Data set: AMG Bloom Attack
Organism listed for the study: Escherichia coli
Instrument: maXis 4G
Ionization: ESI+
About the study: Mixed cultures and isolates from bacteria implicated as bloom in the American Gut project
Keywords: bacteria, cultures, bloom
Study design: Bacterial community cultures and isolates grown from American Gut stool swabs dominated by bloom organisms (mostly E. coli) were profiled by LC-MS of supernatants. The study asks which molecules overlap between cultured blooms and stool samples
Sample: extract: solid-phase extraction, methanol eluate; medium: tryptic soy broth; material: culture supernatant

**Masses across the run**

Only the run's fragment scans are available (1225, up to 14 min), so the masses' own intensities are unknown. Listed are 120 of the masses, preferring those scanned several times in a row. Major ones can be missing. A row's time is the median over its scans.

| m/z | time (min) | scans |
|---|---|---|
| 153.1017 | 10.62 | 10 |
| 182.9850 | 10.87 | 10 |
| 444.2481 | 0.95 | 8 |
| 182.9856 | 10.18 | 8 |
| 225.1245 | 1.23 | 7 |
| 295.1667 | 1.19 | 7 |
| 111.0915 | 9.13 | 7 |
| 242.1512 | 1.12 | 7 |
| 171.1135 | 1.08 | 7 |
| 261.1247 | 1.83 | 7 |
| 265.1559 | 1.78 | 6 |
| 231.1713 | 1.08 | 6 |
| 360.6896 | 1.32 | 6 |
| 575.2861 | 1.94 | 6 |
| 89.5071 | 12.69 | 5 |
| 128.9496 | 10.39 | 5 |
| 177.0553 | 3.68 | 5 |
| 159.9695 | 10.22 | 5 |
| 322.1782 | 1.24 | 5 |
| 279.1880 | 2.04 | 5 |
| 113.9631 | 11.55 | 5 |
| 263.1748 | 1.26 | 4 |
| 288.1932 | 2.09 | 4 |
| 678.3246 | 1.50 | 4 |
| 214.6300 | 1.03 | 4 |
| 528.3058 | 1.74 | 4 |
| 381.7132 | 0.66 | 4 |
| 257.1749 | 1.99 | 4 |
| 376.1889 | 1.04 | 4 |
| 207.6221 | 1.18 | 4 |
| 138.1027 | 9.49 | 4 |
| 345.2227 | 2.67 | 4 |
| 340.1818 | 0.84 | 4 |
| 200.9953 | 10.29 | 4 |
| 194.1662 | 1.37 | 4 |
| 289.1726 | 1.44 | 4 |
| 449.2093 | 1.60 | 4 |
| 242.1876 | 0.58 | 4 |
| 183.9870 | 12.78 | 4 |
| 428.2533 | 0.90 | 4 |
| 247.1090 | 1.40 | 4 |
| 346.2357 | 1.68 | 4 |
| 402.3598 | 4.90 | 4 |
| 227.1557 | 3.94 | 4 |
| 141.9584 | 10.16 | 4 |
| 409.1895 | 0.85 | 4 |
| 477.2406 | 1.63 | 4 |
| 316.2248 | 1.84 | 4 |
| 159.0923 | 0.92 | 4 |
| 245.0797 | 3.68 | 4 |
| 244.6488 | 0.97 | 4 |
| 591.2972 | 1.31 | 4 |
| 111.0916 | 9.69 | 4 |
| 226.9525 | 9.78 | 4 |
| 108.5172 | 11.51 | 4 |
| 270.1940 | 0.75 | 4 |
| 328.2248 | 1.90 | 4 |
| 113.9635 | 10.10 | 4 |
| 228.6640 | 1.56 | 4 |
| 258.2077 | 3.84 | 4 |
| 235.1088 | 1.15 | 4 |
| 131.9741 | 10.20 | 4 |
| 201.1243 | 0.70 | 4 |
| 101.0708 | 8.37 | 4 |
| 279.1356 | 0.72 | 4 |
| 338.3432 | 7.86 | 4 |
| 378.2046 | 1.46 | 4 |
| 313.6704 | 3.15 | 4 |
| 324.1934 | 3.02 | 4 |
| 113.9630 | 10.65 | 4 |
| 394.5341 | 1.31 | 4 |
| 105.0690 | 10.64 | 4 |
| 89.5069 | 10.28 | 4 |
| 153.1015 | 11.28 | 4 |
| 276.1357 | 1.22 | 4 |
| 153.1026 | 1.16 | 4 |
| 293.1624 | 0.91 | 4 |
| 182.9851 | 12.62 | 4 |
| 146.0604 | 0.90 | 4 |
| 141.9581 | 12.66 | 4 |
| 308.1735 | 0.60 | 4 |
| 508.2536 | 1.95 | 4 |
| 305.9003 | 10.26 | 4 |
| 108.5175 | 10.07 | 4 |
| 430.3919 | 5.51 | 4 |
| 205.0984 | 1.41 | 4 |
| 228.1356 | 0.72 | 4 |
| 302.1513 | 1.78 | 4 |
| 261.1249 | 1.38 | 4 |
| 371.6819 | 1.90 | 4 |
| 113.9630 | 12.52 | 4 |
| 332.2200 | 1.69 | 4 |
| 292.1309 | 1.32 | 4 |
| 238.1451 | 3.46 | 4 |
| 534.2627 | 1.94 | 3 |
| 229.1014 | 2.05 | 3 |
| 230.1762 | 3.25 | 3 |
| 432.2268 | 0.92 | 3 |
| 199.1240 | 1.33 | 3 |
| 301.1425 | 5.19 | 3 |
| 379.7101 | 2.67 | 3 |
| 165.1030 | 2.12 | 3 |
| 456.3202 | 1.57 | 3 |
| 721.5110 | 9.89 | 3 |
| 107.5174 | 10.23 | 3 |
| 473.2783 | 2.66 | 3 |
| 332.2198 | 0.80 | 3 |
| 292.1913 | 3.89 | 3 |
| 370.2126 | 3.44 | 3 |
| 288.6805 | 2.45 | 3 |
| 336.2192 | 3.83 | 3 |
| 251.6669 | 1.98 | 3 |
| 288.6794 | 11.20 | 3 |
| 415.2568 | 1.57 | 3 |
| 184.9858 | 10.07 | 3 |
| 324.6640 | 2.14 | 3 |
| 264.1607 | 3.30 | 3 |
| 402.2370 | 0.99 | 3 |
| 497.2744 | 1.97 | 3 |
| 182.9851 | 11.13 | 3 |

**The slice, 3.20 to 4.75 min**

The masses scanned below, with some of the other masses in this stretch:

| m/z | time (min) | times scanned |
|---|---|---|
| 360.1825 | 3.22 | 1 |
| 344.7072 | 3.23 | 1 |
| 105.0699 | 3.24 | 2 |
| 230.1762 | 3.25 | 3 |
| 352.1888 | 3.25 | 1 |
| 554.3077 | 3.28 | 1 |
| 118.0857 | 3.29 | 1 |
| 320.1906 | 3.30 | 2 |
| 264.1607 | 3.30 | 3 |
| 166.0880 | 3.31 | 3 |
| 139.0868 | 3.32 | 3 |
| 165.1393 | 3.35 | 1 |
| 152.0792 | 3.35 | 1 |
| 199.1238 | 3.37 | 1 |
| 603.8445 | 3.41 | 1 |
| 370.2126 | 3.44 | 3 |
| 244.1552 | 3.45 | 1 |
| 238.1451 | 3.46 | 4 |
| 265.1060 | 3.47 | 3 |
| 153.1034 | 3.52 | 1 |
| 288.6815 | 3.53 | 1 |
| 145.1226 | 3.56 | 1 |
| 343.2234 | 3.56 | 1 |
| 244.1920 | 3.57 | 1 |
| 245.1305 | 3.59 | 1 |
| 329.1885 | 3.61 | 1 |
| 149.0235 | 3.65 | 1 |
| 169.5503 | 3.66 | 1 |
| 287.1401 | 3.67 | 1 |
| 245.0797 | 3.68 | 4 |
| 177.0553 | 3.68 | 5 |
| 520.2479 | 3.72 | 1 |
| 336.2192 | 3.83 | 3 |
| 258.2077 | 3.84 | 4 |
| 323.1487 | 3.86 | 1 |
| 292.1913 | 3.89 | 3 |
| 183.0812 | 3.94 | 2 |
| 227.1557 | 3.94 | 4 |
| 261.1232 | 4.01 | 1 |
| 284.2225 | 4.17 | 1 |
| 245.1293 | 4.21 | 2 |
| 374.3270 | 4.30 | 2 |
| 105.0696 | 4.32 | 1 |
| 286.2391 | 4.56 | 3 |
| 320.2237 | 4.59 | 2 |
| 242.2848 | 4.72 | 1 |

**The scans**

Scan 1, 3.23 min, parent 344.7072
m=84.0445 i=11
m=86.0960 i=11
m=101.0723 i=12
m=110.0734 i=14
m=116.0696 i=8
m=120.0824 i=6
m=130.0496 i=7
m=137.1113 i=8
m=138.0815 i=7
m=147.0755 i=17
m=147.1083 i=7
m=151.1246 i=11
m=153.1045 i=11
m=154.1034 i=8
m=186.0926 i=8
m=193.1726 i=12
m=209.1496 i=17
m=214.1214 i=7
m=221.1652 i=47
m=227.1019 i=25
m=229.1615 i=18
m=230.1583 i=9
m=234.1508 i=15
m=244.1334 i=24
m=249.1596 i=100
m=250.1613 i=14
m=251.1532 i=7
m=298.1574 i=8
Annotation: Fragments with one fitting formula: 116.0696 C5H10NO2+, 101.0723 C4H9N2O+, 86.0960 C5H12N+.

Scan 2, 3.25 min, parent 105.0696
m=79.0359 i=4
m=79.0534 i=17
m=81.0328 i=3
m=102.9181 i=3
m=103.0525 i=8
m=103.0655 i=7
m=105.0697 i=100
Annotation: Composition C8H9+; not identified further. This scan alone may not settle the call.

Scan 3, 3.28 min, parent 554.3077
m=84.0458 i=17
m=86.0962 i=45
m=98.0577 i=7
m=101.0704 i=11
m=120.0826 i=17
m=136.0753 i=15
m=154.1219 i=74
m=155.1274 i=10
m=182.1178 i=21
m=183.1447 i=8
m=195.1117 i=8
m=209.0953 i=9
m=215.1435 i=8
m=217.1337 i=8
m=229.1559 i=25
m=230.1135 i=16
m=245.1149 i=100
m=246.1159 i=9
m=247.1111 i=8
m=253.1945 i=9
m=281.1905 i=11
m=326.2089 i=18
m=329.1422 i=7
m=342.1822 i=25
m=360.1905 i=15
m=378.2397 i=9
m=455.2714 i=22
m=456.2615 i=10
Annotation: Fragments with one fitting formula: 101.0704 C4H9N2O+, 86.0962 C5H12N+, 84.0458 C4H6NO+. Possible markers: 86.0962 (leucine or isoleucine immonium), 84.0458 (glutamate or glutamine fragment).

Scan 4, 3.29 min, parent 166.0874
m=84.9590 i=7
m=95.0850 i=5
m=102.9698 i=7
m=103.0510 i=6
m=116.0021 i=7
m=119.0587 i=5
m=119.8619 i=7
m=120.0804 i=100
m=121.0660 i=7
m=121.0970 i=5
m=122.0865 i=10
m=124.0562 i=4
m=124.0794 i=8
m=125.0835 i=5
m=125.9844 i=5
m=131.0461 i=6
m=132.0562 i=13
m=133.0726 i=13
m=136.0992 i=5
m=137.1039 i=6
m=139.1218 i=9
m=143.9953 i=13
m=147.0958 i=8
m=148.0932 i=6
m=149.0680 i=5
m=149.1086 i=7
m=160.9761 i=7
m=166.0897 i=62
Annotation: Ranked ion formulas (unconfirmed): C9H12NO2+ 0.55. Top candidate: [M+H]+ of C9H11NO2. Assuming C9H12NO2+: peaks explained: 121.0660 C8H9O+, 120.0804 C8H10N+, 95.0850 C7H11+.

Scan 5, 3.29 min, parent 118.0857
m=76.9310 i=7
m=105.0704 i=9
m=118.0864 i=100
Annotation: Best ion formula, uncertain: C5H12NO2+. This scan alone may not settle the call.

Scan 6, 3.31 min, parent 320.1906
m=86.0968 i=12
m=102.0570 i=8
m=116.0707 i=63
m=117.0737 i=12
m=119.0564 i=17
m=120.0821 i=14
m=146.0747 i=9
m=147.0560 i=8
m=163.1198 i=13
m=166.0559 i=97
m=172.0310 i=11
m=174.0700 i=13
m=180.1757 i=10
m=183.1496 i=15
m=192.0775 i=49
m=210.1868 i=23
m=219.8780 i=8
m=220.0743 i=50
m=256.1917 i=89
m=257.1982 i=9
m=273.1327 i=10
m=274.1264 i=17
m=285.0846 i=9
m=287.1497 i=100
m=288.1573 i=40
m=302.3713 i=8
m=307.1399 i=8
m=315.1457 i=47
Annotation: Likely formula C15H29NO4S ([M+H]+, ion C15H30NO4S+).

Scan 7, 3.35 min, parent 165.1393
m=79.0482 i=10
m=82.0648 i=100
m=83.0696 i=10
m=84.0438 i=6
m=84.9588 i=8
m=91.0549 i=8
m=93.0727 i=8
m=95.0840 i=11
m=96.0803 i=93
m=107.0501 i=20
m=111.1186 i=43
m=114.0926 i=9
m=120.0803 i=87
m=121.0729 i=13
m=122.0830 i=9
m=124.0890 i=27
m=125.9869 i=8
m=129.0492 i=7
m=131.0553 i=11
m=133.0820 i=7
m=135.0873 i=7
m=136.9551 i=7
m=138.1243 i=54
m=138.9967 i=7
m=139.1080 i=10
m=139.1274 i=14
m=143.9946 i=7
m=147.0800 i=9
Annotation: Likely formula C10H16N2 ([M+H]+, ion C10H17N2+). Estimated probability 0.81.
Possible structures for C10H16N2 [M+H]+ (probability):
  0.10 CC(C)C1=CC(C#N)N(C)CC1
  0.09 C1=C(C2=NCCCC2)CCCN1
  0.05 2-(dimethylamino)octa-4,7-dienenitrile, C=CCC=CCC(C#N)N(C)C
  0.76 other
Peak formulas, by exact mass:
  120.0803 = C8H10N+
  111.1186 = C8H15+
  96.0803 = C6H10N+
  95.0840 = C7H11+
  91.0549 = C7H7+
  82.0648 = C5H8N+

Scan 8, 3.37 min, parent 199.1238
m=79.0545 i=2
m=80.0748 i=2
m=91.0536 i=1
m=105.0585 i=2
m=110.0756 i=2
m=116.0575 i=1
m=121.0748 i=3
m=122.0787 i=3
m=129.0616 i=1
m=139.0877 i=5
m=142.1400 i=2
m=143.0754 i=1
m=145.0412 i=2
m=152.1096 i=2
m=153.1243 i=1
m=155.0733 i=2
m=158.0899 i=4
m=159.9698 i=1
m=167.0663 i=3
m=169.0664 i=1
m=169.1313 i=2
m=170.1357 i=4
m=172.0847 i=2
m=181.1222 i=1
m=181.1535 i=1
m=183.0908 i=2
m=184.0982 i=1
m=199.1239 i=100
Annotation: Composition C13H15N2+; not identified further. This scan alone may not settle the call.

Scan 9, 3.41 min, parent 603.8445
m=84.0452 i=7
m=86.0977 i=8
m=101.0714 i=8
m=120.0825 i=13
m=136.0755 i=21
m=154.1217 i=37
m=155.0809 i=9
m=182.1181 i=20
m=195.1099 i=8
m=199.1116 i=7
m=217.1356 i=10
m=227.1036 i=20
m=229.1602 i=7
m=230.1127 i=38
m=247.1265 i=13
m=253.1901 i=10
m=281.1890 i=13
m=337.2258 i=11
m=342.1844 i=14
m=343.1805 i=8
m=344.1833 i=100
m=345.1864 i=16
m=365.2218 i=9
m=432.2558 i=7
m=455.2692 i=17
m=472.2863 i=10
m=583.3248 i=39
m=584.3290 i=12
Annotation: Fragments with one fitting formula: 101.0714 C4H9N2O+, 86.0977 C5H12N+, 84.0452 C4H6NO+.

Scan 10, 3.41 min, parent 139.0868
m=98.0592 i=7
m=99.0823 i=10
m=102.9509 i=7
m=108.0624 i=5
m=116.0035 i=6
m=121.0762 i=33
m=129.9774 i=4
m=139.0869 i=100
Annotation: Likely formula C7H10N2O ([M+H]+, ion C7H11N2O+). This scan alone may not settle the call. Estimated probability 0.80.
Peak formulas, by exact mass:
  139.0869 = precursor
  121.0762 = C7H9N2+
  98.0592 = C5H8NO+

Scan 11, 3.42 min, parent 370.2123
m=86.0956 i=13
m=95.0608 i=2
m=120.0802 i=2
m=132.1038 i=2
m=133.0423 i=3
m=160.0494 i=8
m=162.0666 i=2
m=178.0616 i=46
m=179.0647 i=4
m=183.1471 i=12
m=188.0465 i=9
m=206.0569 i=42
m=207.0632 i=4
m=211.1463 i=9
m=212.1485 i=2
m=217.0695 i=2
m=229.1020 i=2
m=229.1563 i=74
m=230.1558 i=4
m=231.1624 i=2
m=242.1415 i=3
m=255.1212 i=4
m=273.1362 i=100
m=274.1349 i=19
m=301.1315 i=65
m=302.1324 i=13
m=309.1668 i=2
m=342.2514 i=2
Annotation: Best ion formula, uncertain: C21H28N3O3+. This ion alone may not settle the call. Estimated probability 0.56.
Peak formulas, by exact mass:
  274.1349 = C18H16N3+
  230.1558 = C15H20NO+
  229.1563 = C11H21N2O3+
  206.0569 = C9H8N3O3+
  188.0465 = C9H6N3O2+
  178.0616 = C8H8N3O2+
  160.0494 = C8H6N3O+
  86.0956 = C5H12N+

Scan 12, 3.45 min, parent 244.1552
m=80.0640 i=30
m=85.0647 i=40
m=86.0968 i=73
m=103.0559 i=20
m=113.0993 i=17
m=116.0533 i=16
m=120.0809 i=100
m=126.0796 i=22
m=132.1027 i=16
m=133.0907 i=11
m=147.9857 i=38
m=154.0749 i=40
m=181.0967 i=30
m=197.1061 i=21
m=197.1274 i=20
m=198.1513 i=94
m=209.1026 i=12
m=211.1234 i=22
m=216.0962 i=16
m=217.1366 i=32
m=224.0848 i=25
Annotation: Best ion formula, uncertain: C12H22NO4+.

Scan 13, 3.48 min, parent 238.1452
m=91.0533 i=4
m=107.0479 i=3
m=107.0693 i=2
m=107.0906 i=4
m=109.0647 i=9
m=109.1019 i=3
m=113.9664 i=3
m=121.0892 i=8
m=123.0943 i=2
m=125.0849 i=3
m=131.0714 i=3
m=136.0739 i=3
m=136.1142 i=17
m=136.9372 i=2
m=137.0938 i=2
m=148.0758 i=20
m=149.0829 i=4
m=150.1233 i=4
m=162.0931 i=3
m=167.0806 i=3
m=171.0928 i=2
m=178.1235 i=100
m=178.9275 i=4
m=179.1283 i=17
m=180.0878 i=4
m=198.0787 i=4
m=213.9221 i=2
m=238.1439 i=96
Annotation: Likely formula C13H19NO3 ([M+H]+, ion C13H20NO3+). Estimated probability 0.80.
Peak formulas, by exact mass:
  238.1439 = precursor
  178.1235 = C11H16NO+
  148.0758 = C9H10NO+
  109.0647 = C7H9O+
  91.0533 = C7H7+

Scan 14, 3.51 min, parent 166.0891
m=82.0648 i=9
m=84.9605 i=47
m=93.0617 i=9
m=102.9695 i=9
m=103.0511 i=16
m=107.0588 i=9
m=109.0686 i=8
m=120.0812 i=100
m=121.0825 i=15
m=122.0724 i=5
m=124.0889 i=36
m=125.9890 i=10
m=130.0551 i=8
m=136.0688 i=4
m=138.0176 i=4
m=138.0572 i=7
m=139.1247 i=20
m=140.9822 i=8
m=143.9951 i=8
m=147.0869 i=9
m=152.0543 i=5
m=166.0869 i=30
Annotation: Unknown.

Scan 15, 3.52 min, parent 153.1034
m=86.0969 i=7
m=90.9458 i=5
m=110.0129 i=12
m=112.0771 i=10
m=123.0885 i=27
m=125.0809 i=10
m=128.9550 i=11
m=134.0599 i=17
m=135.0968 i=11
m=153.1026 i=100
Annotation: Composition C8H13N2O+; not identified further. This scan alone may not settle the call.

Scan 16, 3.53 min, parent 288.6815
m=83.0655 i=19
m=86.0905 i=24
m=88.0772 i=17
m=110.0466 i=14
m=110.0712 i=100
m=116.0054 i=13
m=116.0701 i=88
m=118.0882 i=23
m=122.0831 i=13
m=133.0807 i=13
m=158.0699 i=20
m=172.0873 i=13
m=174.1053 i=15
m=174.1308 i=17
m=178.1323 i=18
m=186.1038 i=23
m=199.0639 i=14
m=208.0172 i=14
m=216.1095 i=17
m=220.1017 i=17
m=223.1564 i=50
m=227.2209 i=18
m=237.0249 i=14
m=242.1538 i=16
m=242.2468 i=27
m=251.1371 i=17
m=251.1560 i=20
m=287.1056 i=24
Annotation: Fragments with one fitting formula: 88.0772 C4H10NO+.

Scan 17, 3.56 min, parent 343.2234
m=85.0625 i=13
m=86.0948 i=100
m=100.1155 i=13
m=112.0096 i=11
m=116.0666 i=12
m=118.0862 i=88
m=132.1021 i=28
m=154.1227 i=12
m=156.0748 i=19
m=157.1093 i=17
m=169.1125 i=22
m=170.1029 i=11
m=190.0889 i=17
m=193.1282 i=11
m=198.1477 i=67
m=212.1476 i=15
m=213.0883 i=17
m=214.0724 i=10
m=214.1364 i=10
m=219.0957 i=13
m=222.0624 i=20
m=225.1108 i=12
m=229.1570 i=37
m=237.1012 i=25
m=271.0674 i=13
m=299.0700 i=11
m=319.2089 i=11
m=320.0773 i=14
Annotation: Best ion formula, uncertain: C17H31N2O5+. This scan alone may not settle the call.

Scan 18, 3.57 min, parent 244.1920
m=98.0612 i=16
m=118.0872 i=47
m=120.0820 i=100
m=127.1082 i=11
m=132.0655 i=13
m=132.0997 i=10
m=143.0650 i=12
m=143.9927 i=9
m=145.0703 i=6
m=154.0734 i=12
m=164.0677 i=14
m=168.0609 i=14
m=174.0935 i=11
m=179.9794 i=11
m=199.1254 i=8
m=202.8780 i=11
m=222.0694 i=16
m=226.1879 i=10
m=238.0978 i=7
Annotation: Likely formula C13H25NO3 ([M+H]+, ion C13H26NO3+). This scan alone may not settle the call. Estimated probability 0.74.
Peak formulas, by exact mass:
  132.0655 = C5H10NO3+
  120.0820 = C8H10N+
  118.0872 = C5H12NO2+
  98.0612 = C5H8NO+

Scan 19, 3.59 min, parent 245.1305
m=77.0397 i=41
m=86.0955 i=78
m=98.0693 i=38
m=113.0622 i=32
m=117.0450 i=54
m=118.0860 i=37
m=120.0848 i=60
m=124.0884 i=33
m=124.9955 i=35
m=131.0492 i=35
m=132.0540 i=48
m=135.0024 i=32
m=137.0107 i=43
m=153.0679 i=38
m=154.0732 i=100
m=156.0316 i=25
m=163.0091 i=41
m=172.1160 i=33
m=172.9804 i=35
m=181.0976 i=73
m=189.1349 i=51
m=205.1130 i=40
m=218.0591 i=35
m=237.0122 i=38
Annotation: Tentatively cyclo(L-Phe-D-Pro), O=C1NC(Cc2ccccc2)C(=O)N2CCCC12 or a related isomer (C14H16N2O2, [M+H]+).

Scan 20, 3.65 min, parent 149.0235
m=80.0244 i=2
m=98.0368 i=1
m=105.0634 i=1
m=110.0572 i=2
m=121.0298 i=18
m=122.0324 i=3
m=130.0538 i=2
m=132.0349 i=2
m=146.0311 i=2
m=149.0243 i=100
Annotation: Best ion formula, uncertain: C8H5O3+. Possibly formed in the source. Estimated probability 0.73.
Peak formulas, by exact mass:
  149.0243 = precursor
  121.0298 = C7H5O2+

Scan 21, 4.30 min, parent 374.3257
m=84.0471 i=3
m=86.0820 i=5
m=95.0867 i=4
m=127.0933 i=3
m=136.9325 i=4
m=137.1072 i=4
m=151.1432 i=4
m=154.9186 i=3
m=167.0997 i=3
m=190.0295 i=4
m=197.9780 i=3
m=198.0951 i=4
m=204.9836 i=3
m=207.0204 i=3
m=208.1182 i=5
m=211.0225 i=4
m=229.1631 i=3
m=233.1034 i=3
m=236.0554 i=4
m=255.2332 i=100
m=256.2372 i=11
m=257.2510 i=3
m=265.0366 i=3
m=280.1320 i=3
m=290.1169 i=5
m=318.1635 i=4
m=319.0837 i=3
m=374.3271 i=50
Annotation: Tentatively bis(2-hydroxyethyl)-methyl-(2-tetradecanoyloxyethyl)azanium, CCCCCCCCCCCCCC(=O)OCC[N+](C)(CCO)CCO or a related isomer (C21H44NO4, [M]+). This scan alone may not settle the call. Estimated probability 0.68.
Peak formulas, by exact mass:
  374.3271 = precursor
  255.2332 = C16H31O2+
  95.0867 = C7H11+

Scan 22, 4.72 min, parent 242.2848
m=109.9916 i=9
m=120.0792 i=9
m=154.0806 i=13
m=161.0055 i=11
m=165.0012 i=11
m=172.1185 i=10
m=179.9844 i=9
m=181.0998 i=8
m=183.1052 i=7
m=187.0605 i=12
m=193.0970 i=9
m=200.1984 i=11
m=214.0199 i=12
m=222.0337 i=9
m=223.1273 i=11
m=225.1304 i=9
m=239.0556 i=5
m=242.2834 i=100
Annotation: Best ion formula, uncertain: C16H36N+. This scan alone may not settle the call.

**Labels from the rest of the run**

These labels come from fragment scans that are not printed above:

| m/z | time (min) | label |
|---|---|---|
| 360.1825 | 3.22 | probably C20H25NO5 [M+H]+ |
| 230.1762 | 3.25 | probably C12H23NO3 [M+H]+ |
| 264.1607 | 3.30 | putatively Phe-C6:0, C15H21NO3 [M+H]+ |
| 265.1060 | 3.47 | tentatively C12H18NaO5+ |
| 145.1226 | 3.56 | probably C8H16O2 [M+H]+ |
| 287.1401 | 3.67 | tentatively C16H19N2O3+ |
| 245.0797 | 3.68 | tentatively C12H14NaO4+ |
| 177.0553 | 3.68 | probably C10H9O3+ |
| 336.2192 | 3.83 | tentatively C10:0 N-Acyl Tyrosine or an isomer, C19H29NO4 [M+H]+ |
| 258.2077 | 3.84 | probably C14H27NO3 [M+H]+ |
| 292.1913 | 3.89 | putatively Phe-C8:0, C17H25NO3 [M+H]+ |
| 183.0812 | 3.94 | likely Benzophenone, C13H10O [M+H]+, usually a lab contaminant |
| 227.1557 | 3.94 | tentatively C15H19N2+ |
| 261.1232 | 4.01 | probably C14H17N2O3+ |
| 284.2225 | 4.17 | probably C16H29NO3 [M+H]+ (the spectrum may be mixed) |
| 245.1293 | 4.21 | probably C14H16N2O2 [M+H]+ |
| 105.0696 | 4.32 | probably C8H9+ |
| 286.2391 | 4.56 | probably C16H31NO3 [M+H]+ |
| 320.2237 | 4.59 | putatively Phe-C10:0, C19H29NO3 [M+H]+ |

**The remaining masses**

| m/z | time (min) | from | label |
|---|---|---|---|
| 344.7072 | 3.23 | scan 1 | no label |
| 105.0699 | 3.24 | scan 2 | probably C8H9+ |
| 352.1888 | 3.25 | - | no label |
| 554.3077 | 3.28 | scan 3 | no label |
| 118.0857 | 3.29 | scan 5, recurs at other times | tentatively C5H12NO2+ (perhaps background, or a peak's tail) |
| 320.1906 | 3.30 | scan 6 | probably C15H29NO4S [M+H]+ |
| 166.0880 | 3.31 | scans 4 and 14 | no label |
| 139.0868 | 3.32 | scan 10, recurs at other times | probably C7H10N2O [M+H]+ (perhaps background, or a peak's tail) |
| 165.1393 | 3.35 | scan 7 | probably C10H16N2 [M+H]+ |
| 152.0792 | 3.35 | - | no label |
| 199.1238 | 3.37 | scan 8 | probably C13H15N2+ |
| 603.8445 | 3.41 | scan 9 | no label |
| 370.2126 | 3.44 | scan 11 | tentatively C21H28N3O3+ |
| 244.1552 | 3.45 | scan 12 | tentatively C12H22NO4+ |
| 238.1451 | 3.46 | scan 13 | probably C13H19NO3 [M+H]+ |
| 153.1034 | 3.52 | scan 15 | probably C8H13N2O+ |
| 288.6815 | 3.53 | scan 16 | no label |
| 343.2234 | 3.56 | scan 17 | tentatively C17H31N2O5+ |
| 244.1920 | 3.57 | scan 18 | probably C13H25NO3 [M+H]+ |
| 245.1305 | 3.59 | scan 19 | tentatively cyclo(L-Phe-D-Pro) or an isomer, C14H16N2O2 [M+H]+ |
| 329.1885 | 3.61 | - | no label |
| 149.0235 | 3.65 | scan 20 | tentatively C8H5O3+ |
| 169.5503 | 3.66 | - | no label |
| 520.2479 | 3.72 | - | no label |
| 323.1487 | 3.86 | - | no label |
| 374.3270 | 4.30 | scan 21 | tentatively bis(2-hydroxyethyl)-methyl-(2-tetradecanoyloxyethyl)azanium or an isomer, C21H44NO4 [M]+, usually a lab contaminant |
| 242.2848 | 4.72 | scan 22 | tentatively C16H36N+ |